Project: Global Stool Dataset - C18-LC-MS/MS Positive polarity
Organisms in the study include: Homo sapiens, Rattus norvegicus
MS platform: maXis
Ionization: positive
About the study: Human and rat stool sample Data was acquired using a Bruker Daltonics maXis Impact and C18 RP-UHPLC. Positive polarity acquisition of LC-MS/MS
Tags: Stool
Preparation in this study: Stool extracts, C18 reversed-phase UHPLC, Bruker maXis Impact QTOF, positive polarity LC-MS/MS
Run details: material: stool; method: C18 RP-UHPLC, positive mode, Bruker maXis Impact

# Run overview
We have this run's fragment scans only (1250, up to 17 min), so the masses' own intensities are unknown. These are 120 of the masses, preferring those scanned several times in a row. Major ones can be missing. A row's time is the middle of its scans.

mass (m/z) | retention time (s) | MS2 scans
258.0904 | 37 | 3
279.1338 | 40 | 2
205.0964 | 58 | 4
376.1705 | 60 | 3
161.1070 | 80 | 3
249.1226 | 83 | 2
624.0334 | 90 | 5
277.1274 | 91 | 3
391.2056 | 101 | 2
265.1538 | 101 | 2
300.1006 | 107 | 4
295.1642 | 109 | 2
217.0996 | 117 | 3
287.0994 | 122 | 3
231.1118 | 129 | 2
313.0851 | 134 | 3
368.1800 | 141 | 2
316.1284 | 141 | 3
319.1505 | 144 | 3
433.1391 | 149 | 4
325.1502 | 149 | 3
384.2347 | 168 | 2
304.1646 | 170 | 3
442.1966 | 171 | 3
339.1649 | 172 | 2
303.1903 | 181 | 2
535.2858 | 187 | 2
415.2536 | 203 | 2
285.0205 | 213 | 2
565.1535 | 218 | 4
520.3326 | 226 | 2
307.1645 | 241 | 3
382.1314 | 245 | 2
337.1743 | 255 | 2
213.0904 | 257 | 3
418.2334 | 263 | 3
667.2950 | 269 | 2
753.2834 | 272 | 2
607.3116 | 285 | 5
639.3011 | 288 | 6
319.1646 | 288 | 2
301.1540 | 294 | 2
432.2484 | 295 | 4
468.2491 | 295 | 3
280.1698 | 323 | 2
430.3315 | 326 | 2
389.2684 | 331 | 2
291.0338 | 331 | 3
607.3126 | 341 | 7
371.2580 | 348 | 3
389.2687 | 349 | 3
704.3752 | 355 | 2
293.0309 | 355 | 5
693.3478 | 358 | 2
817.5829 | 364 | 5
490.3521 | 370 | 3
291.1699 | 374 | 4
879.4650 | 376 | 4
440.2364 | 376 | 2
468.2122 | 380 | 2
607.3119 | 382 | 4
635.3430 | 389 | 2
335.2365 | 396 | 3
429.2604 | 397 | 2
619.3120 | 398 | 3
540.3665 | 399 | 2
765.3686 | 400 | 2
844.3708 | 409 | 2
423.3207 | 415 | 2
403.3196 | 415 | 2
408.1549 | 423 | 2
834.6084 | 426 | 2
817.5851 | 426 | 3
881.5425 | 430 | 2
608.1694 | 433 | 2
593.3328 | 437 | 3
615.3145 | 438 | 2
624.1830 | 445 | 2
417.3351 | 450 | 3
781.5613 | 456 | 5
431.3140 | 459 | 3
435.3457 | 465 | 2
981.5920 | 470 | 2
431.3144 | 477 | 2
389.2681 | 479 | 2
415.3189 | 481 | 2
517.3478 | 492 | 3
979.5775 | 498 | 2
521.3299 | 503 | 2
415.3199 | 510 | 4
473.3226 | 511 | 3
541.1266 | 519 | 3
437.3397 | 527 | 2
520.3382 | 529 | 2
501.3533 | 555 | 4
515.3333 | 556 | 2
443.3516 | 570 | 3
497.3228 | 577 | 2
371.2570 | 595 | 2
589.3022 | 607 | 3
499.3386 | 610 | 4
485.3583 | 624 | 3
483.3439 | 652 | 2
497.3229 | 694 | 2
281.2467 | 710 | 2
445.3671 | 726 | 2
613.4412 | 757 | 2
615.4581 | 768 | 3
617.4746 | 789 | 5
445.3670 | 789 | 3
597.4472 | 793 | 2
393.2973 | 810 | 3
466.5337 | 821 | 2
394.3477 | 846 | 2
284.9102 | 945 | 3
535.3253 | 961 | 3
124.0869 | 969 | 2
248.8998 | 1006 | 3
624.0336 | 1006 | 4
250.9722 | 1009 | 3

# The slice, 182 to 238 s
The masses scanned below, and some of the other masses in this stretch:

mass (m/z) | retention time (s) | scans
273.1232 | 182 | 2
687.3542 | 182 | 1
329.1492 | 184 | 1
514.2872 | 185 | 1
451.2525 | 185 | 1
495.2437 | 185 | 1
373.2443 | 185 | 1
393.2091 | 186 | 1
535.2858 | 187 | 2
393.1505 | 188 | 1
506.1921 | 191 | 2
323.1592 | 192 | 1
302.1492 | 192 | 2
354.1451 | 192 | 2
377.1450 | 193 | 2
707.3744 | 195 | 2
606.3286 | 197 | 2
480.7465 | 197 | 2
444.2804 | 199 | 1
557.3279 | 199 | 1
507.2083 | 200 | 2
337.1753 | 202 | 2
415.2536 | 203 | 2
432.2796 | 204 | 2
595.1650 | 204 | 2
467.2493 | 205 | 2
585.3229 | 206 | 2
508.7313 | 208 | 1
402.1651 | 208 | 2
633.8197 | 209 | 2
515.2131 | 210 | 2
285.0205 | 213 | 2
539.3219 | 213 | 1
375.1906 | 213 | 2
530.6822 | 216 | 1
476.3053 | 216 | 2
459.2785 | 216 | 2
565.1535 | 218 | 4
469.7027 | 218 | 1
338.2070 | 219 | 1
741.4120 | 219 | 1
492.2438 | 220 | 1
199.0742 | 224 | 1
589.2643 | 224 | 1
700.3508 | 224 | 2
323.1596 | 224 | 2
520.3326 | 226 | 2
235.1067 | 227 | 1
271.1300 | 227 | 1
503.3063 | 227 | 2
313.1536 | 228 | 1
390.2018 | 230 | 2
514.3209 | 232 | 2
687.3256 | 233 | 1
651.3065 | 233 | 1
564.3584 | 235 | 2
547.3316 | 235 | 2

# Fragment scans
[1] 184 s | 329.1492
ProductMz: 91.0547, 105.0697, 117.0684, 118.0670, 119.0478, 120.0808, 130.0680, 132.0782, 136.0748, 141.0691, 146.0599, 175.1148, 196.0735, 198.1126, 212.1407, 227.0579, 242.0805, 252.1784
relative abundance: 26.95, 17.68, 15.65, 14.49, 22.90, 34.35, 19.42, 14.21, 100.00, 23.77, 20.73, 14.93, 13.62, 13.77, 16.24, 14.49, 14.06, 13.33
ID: Likely formula C18H20N2O4 ([M+H]+, ion C18H21N2O4+).
Peaks: 242.0805: C14H12NO3+ | 227.0579: C13H9NO3+• | 198.1126: C10H16NO3+ | 196.0735: C10H12O4+• | 146.0599: C9H8NO+ | 141.0691: C11H9+ | 136.0748: C8H10NO+ | 120.0808: C8H10N+ | 119.0478: C8H7O+ | 117.0684: C9H9+ | 105.0697: C8H9+ | 91.0547: C7H7+
Ranked candidates for C18H20N2O4 [M+H]+: Tyr-Phe, NC(Cc1ccc(O)cc1)C(=O)NC(Cc1ccccc1)C(=O)O: 15% | something else: 85%

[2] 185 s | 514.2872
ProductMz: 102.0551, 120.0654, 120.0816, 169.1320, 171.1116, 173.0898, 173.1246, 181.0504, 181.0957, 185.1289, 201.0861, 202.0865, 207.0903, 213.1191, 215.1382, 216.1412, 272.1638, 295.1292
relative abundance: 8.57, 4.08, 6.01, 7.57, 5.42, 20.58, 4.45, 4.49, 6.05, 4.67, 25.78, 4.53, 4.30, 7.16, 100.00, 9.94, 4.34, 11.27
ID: Likely formula C23H39N5O8 ([M+H]+, ion C23H40N5O8+). This scan alone may not settle the call.
Peaks: 295.1292: C14H19N2O5+ | 272.1638: C17H22NO2+ | 215.1382: C10H19N2O3+ | 213.1191: C5H17N4O5+ | 207.0903: C14H11N2+ | 201.0861: C8H13N2O4+ | 185.1289: C9H17N2O2+ | 181.0957: C9H13N2O2+ | 171.1116: C8H15N2O2+ | 120.0654: C4H10NO3+ | 102.0551: C4H8NO2+

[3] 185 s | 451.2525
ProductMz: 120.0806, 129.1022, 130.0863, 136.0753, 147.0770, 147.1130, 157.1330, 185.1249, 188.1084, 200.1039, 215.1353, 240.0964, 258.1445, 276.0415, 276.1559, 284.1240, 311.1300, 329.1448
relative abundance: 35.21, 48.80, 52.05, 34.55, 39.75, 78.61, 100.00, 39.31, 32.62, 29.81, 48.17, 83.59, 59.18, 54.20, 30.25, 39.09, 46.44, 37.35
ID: Fragments with one fitting formula: 130.0863 C6H12NO2+, 129.1022 C6H13N2O+, 120.0806 C8H10N+. Formula: undetermined. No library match.

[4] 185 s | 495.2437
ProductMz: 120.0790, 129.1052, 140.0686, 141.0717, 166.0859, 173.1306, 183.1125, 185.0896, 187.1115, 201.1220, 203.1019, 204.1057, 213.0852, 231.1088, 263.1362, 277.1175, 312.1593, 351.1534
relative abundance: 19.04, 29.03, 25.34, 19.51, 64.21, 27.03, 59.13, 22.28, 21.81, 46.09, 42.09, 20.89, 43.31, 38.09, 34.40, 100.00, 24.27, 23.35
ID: Tentative composition C23H35N4O8+.
Peaks: 351.1534: C17H23N2O6+ | 312.1593: C19H22NO3+ | 277.1175: C14H17N2O4+ | 231.1088: C8H15N4O4+ | 213.0852: C9H13N2O4+ | 203.1019: C8H15N2O4+ | 201.1220: C9H17N2O3+ | 187.1115: C13H15O+ | 183.1125: C9H15N2O2+ | 166.0859: C9H12NO2+ | 140.0686: C5H8N4O+•

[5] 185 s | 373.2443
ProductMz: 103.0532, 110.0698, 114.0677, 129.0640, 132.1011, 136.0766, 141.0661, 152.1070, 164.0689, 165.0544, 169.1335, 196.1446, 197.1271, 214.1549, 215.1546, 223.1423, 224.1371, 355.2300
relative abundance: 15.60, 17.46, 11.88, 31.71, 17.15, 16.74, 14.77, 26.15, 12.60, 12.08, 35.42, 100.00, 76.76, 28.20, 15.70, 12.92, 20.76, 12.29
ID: Tentative composition C17H33N4O5+.
Peaks: 224.1371: C11H18N3O2+ | 223.1423: C12H19N2O2+ | 215.1546: C14H19N2+ | 214.1549: C10H20N3O2+ | 197.1271: C10H17N2O2+ | 196.1446: C10H18N3O+ | 169.1335: C9H17N2O+ | 165.0544: C9H9O3+ | 164.0689: C7H8N4O+• | 152.1070: C9H14NO+ | 141.0661: C6H9N2O2+ | 132.1011: C6H14NO2+ | 110.0698: C5H8N3+ | 103.0532: C8H7+

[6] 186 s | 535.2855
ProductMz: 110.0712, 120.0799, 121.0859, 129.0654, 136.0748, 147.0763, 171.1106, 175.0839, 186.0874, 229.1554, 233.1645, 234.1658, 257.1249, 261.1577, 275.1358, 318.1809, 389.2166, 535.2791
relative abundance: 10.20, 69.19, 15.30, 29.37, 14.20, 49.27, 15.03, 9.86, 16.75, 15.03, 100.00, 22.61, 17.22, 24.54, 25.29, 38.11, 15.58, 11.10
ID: Likely formula C25H38N6O7 ([M+H]+, ion C25H39N6O7+). Class: Polypeptides.
Peaks: 389.2166: C20H29N4O4+ | 318.1809: C17H24N3O3+ | 233.1645: C14H21N2O+ | 229.1554: C11H21N2O3+ | 186.0874: C7H12N3O3+ | 147.0763: C5H11N2O3+ | 136.0748: C8H10NO+ | 129.0654: C5H9N2O2+ | 120.0799: C8H10N+ | 110.0712: C5H8N3+

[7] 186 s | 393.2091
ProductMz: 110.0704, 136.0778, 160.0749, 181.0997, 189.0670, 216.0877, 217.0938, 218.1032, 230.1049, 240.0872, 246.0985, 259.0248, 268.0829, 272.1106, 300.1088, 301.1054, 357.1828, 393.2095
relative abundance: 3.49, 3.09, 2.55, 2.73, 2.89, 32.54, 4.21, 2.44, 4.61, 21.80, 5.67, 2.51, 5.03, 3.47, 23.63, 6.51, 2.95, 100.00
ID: Tentative composition C16H34NaO9+. Another ion of the same compound would help confirm this.

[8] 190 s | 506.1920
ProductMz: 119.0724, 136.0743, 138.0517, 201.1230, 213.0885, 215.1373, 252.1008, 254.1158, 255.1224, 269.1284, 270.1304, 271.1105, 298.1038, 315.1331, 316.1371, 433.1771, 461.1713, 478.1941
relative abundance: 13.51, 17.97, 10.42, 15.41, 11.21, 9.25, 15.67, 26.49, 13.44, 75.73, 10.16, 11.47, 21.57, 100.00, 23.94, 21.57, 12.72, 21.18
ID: Likely formula C27H27N3O7 ([M+H]+, ion C27H28N3O7+).
Peaks: 478.1941: C26H28N3O6+ | 461.1713: C26H25N2O6+ | 433.1771: C25H25N2O5+ | 315.1331: C17H19N2O4+ | 271.1105: C20H15O+ | 269.1284: C16H17N2O2+ | 255.1224: C13H19O5+ | 254.1158: C16H16NO2+ | 252.1008: C16H14NO2+ | 215.1373: C10H19N2O3+ | 213.0885: C12H11N3O+• | 201.1230: C9H17N2O3+ | 136.0743: C8H10NO+ | 119.0724: C8H9N+•
Ranked candidates for C27H27N3O7 [M+H]+: NC1Cc2ccc(O)c(c2)Oc2ccc(cc2)CC(C(=O)O)NC(=O)C(Cc2ccc(O)cc2)NC1=O (in silico): 14% | NC1Cc2ccc(cc2)Oc2cc(ccc2O)CC(C(=O)O)N=C(O)C(Cc2ccc(O)cc2)N=C1O (in silico): 3% | something else: 83%

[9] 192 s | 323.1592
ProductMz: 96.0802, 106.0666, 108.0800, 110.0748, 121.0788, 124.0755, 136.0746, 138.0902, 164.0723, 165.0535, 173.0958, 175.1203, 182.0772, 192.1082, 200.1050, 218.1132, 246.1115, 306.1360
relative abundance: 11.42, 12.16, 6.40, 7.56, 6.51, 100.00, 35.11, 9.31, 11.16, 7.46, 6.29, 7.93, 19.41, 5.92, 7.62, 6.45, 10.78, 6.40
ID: Ion formula C16H23N2O5+; adduct and structure open.
Peaks: 246.1115: C14H16NO3+ | 200.1050: C13H14NO+ | 173.0958: C12H13O+ | 165.0535: C9H9O3+ | 138.0902: C8H12NO+ | 136.0746: C8H10NO+ | 124.0755: C7H10NO+ | 108.0800: C7H10N+ | 96.0802: C6H10N+

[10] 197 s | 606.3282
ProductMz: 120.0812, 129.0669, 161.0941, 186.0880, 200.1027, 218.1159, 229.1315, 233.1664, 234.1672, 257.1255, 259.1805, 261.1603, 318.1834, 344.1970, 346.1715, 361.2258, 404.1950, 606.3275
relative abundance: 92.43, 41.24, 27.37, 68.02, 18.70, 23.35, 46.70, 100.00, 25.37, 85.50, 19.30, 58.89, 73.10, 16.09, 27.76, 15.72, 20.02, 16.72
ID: Likely formula C28H43N7O8 ([M+H]+, ion C28H44N7O8+).
Peaks: 606.3275: C28H44N7O8+ (precursor) | 361.2258: C24H29N2O+ | 346.1715: C13H24N5O6+ | 344.1970: C19H26N3O3+ | 318.1834: C22H24NO+ | 261.1603: C15H21N2O2+ | 259.1805: C16H23N2O+ | 218.1159: C13H16NO2+ | 200.1027: C8H14N3O3+ | 161.0941: C9H11N3+• | 120.0812: C8H10N+

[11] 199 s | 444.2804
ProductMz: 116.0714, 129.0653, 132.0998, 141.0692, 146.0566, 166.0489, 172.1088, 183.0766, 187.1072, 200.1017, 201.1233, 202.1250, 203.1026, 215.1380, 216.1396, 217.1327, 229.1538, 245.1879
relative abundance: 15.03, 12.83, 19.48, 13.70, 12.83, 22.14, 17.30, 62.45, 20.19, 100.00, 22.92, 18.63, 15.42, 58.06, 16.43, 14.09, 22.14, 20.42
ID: Fragments with one fitting formula: 141.0692 C11H9+, 129.0653 C5H9N2O2+, 116.0714 C5H10NO2+. Formula: undetermined. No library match.

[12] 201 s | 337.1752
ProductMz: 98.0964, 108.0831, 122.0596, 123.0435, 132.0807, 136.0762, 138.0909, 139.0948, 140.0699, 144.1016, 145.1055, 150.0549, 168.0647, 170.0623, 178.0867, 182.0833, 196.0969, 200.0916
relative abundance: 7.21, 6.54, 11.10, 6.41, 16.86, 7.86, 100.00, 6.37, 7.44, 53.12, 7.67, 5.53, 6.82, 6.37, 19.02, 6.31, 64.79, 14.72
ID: Fragments with one fitting formula: 136.0762 C8H10NO+, 132.0807 C9H10N+, 98.0964 C6H12N+. Ranked ion formulas (unconfirmed): C17H25N2O5+ 0.42. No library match.

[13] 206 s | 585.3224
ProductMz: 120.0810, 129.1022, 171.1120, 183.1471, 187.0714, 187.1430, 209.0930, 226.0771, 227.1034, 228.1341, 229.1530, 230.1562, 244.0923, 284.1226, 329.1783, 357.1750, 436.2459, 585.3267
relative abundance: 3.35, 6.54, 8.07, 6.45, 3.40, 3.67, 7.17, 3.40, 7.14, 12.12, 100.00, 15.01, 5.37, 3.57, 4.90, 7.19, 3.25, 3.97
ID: Likely formula C26H44N6O9 ([M+H]+, ion C26H45N6O9+).
Peaks: 585.3267: C26H45N6O9+ (precursor) | 357.1750: C15H25N4O6+ | 244.0923: C9H14N3O5+ | 229.1530: C11H21N2O3+ | 228.1341: C10H18N3O3+ | 171.1120: C8H15N2O2+ | 129.1022: C6H13N2O+

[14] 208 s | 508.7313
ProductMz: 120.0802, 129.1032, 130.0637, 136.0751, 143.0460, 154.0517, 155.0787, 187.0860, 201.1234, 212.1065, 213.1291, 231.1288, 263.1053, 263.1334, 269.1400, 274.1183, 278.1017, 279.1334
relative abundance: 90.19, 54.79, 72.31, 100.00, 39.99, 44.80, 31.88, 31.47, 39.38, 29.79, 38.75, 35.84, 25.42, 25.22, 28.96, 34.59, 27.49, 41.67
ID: Fragments with one fitting formula: 120.0802 C8H10N+. Formula: undetermined. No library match.

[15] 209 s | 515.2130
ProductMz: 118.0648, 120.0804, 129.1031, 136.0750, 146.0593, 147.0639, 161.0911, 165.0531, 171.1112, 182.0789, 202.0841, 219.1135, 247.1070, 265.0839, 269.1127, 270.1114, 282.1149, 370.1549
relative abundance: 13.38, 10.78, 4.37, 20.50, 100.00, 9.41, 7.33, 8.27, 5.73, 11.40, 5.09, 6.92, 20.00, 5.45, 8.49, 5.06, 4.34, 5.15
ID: Fragments with one fitting formula: 161.0911 C6H13N2O3+, 120.0804 C8H10N+, 118.0648 C8H8N+. Formula: undetermined. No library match.

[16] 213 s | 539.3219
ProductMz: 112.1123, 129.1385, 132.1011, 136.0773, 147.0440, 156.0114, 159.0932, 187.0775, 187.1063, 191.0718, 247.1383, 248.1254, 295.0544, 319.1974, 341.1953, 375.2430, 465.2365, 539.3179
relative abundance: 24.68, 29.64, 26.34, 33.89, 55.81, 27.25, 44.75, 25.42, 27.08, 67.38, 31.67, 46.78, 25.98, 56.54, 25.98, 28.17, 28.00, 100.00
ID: Likely formula C30H42N4O5 ([M+H]+, ion C30H43N4O5+). This scan alone may not settle the call.
Peaks: 539.3179: C30H43N4O5+ (precursor) | 465.2365: C27H33N2O5+ | 375.2430: C25H31N2O+ | 341.1953: C19H25N4O2+ | 319.1974: C13H27N4O5+ | 248.1254: C12H16N4O2+• | 247.1383: C9H19N4O4+ | 191.0718: C14H9N+• | 187.1063: C8H15N2O3+ | 147.0440: C9H7O2+ | 132.1011: C6H14NO2+ | 129.1385: C7H17N2+ | 112.1123: C7H14N+
Ranked candidates for C30H42N4O5 [M+H]+: COc1ccc(C=CC(=O)N2CCCCNCCCNC(c3ccc(O)cc3)CC(=O)NCCC2)cc1OC (in silico): 12% | something else: 88%

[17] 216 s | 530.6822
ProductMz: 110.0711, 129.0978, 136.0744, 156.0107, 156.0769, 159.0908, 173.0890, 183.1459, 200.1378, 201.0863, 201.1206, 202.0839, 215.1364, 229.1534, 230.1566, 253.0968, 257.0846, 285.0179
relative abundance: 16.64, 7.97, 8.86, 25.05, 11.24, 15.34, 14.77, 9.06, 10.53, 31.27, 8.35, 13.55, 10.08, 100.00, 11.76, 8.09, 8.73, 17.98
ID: Fragments with one fitting formula: 159.0908 C10H11N2+. Formula: undetermined. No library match.

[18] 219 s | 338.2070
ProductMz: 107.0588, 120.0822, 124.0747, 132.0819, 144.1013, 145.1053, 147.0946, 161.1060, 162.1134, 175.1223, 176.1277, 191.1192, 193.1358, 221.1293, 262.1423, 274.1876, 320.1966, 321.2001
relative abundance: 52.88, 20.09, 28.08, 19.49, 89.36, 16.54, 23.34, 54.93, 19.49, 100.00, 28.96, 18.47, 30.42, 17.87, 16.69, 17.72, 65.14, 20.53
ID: Tentative composition C17H28N3O4+.
Peaks: 320.1966: C17H26N3O3+ | 262.1423: C15H20NO3+ | 221.1293: C12H17N2O2+ | 175.1223: C11H15N2+ | 161.1060: C10H13N2+ | 144.1013: C7H14NO2+ | 124.0747: C7H10NO+

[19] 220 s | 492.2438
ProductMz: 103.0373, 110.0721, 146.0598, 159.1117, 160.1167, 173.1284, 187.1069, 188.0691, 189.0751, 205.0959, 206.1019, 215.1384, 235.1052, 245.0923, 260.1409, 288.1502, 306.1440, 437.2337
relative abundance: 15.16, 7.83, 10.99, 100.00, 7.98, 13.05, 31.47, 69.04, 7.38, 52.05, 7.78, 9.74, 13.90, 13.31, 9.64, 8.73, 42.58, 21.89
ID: Likely formula C23H33N5O7 ([M+H]+, ion C23H34N5O7+).
Peaks: 306.1440: C15H20N3O4+ | 288.1502: C7H22N5O7+ | 260.1409: C19H18N+ | 245.0923: C13H13N2O3+ | 215.1384: C10H19N2O3+ | 205.0959: C11H13N2O2+ | 188.0691: C11H10NO2+ | 187.1069: C8H15N2O3+ | 173.1284: C8H17N2O2+ | 159.1117: C7H15N2O2+ | 146.0598: C9H8NO+
Ranked candidates for C23H33N5O7 [M+H]+: CC(C)C(NC(=O)C(N)CO)C(=O)NC(C(=O)NC(Cc1c[nH]c2ccccc12)C(=O)O)C(C)O (in silico): 21% | something else: 79%

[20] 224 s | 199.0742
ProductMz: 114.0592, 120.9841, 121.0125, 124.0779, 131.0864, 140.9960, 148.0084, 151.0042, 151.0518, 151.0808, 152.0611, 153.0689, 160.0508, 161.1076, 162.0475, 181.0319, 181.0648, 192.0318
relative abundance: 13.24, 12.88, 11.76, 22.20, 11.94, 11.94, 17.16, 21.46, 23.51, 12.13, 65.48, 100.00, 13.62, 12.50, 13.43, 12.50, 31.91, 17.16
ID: Tentative composition C13H11O2+. Some main peaks are unassigned, so the spectrum may be mixed.

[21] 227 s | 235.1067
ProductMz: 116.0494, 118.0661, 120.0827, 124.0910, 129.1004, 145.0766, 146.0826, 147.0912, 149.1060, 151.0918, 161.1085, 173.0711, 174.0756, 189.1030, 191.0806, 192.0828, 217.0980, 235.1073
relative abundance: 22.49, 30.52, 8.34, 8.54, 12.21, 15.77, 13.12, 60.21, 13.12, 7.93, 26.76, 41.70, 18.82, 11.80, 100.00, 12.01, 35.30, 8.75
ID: [M+H]+ of C12H14N2O3; best candidate, uncertain: 4-(2-hydroxyethyl)-6,7-dimethyl-1H-quinoxaline-2,3-dione, Cc1cc2[nH]c(=O)c(=O)n(CCO)c2cc1C. This scan alone may not settle the call.
Peaks: 235.1073: C12H15N2O3+ (precursor) | 217.0980: C12H13N2O2+ | 191.0806: C10H11N2O2+ | 189.1030: C11H13N2O+ | 173.0711: C10H9N2O+ | 149.1060: C9H13N2+ | 147.0912: C9H11N2+ | 146.0826: C9H10N2+• | 145.0766: C9H9N2+ | 116.0494: C8H6N+
Ranked candidates for C12H14N2O3 [M+H]+: 4-(2-hydroxyethyl)-6,7-dimethyl-1H-quinoxaline-2,3-dione, Cc1cc2[nH]c(=O)c(=O)n(CCO)c2cc1C: 53% | something else: 47%

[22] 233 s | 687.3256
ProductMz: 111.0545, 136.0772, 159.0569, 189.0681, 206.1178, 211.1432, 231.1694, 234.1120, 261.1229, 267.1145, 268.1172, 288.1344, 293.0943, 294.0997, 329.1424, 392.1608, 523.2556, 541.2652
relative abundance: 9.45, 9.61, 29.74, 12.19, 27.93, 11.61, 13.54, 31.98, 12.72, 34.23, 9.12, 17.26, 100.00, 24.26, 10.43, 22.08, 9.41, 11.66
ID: Mass differences fit C6H10O4 to 541.2652. Fragments with one fitting formula: 111.0545 C5H7N2O+. Formula: undetermined. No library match.

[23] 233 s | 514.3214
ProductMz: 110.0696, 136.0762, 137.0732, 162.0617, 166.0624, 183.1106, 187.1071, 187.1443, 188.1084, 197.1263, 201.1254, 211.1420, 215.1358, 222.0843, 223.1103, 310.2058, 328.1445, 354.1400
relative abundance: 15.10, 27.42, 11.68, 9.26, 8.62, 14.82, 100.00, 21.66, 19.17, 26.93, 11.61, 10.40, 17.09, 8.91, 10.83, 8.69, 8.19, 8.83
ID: Likely formula C24H43N5O7 ([M+H]+, ion C24H44N5O7+). This scan alone may not settle the call.
Peaks: 310.2058: C11H28N5O5+ | 223.1103: C16H15O+ | 197.1263: C8H15N5O+• | 187.1443: C9H19N2O2+ | 187.1071: C8H15N2O3+ | 183.1106: C7H13N5O+• | 136.0762: C8H10NO+

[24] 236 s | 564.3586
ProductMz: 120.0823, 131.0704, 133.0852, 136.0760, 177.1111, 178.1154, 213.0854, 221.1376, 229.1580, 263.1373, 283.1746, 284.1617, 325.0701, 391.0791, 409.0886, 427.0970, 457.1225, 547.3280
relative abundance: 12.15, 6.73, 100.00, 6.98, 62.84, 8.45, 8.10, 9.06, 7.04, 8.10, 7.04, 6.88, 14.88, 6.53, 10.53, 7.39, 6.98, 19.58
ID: [M+NH4]+ of C24H50O13, probably dodecaethylene glycol, OCCOCCOCCOCCOCCOCCOCCOCCOCCOCCOCCOCCO.
Peaks: 547.3280: C24H51O13+ | 283.1746: C12H27O7+ from *OCCOCCOCCOCCOCCOCCO | 229.1580: C16H21O+ | 221.1376: C10H21O5+ from *CCOCCOCCOCCOCCO | 177.1111: C8H17O4+ from *CCOCCOCCOCCO | 133.0852: C6H13O3+ from *CCOCCOCCO | 131.0704: C6H11O3+
Ranked candidates for C24H50O13 [M+NH4]+: dodecaethylene glycol, OCCOCCOCCOCCOCCOCCOCCOCCOCCOCCOCCOCCO: 82% | OCCOCCOCCOCCOCCOCCCCOCCOCCOCCOCCOCCOO: 4% | something else: 14%

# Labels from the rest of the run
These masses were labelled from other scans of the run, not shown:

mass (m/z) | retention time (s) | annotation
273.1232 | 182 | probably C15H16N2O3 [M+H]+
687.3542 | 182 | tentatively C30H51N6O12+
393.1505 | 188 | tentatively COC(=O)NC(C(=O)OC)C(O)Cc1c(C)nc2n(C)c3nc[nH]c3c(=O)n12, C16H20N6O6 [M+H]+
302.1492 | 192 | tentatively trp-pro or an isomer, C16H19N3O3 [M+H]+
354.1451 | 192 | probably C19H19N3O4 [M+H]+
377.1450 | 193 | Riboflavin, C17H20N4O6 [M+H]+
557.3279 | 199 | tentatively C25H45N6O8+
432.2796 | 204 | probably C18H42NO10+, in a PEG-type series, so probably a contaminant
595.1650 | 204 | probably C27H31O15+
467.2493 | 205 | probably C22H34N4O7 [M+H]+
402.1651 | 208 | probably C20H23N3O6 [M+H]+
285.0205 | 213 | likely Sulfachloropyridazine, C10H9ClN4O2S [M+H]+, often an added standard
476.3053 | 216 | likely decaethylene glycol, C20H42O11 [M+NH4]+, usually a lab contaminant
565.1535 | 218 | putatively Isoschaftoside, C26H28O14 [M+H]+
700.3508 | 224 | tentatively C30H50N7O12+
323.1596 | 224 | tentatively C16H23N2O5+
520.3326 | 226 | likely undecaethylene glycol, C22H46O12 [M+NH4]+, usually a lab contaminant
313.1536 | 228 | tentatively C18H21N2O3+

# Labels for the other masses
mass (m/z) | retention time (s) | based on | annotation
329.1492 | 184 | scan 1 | probably C18H20N2O4 [M+H]+
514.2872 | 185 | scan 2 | probably C23H39N5O8 [M+H]+
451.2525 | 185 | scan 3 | no label
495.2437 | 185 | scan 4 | tentatively C23H35N4O8+
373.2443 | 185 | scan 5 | tentatively C17H33N4O5+
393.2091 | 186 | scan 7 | tentatively C16H34NaO9+
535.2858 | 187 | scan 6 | probably C25H38N6O7 [M+H]+
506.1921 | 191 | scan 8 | probably C27H27N3O7 [M+H]+
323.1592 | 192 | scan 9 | C16H23N2O5+
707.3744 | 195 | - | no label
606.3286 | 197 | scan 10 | probably C28H43N7O8 [M+H]+
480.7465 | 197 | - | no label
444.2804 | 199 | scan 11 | no label
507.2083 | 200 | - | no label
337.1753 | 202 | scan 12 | no label
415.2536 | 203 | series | probably a PEG-type polymer or detergent, in a series 44.026 Da apart in neutral mass
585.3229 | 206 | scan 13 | probably C26H44N6O9 [M+H]+
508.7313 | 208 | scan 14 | no label
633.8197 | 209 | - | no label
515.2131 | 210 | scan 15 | no label
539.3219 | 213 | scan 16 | probably C30H42N4O5 [M+H]+
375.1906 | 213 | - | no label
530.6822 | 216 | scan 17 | no label
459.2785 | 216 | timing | probably [M+H]+ of the molecule that gives 476.3053 (likely decaethylene glycol), usually a lab contaminant
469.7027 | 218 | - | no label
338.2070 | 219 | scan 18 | tentatively C17H28N3O4+
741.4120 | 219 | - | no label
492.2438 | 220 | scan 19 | probably C23H33N5O7 [M+H]+
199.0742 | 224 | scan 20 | tentatively C13H11O2+ (the spectrum may be mixed)
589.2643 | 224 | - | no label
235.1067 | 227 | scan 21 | tentatively 4-(2-hydroxyethyl)-6,7-dimethyl-1H-quinoxaline-2,3-dione, C12H14N2O3 [M+H]+
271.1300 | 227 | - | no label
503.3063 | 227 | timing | probably [M+H]+ of the molecule that gives 520.3326 (likely undecaethylene glycol), usually a lab contaminant
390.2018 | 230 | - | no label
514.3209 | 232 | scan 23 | probably C24H43N5O7 [M+H]+
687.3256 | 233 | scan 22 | no label
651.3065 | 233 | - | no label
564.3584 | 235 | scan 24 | likely dodecaethylene glycol, C24H50O13 [M+NH4]+, usually a lab contaminant
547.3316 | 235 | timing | probably [M+H]+ of the molecule that gives 564.3584 (likely dodecaethylene glycol), usually a lab contaminant

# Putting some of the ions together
- At 216 s, 2 masses probably come from one molecule, likely decaethylene glycol (C20H42O11), usually a lab contaminant: 476.3053 [M+NH4]+ and 459.2785 [M+H]+.
- At 226 s, 2 masses probably come from one molecule, likely undecaethylene glycol (C22H46O12), usually a lab contaminant: 520.3326 [M+NH4]+ and 503.3063 [M+H]+.
- At 235 s, 2 masses probably come from one molecule, likely dodecaethylene glycol (C24H50O13), usually a lab contaminant: 564.3584 [M+NH4]+ and 547.3316 [M+H]+.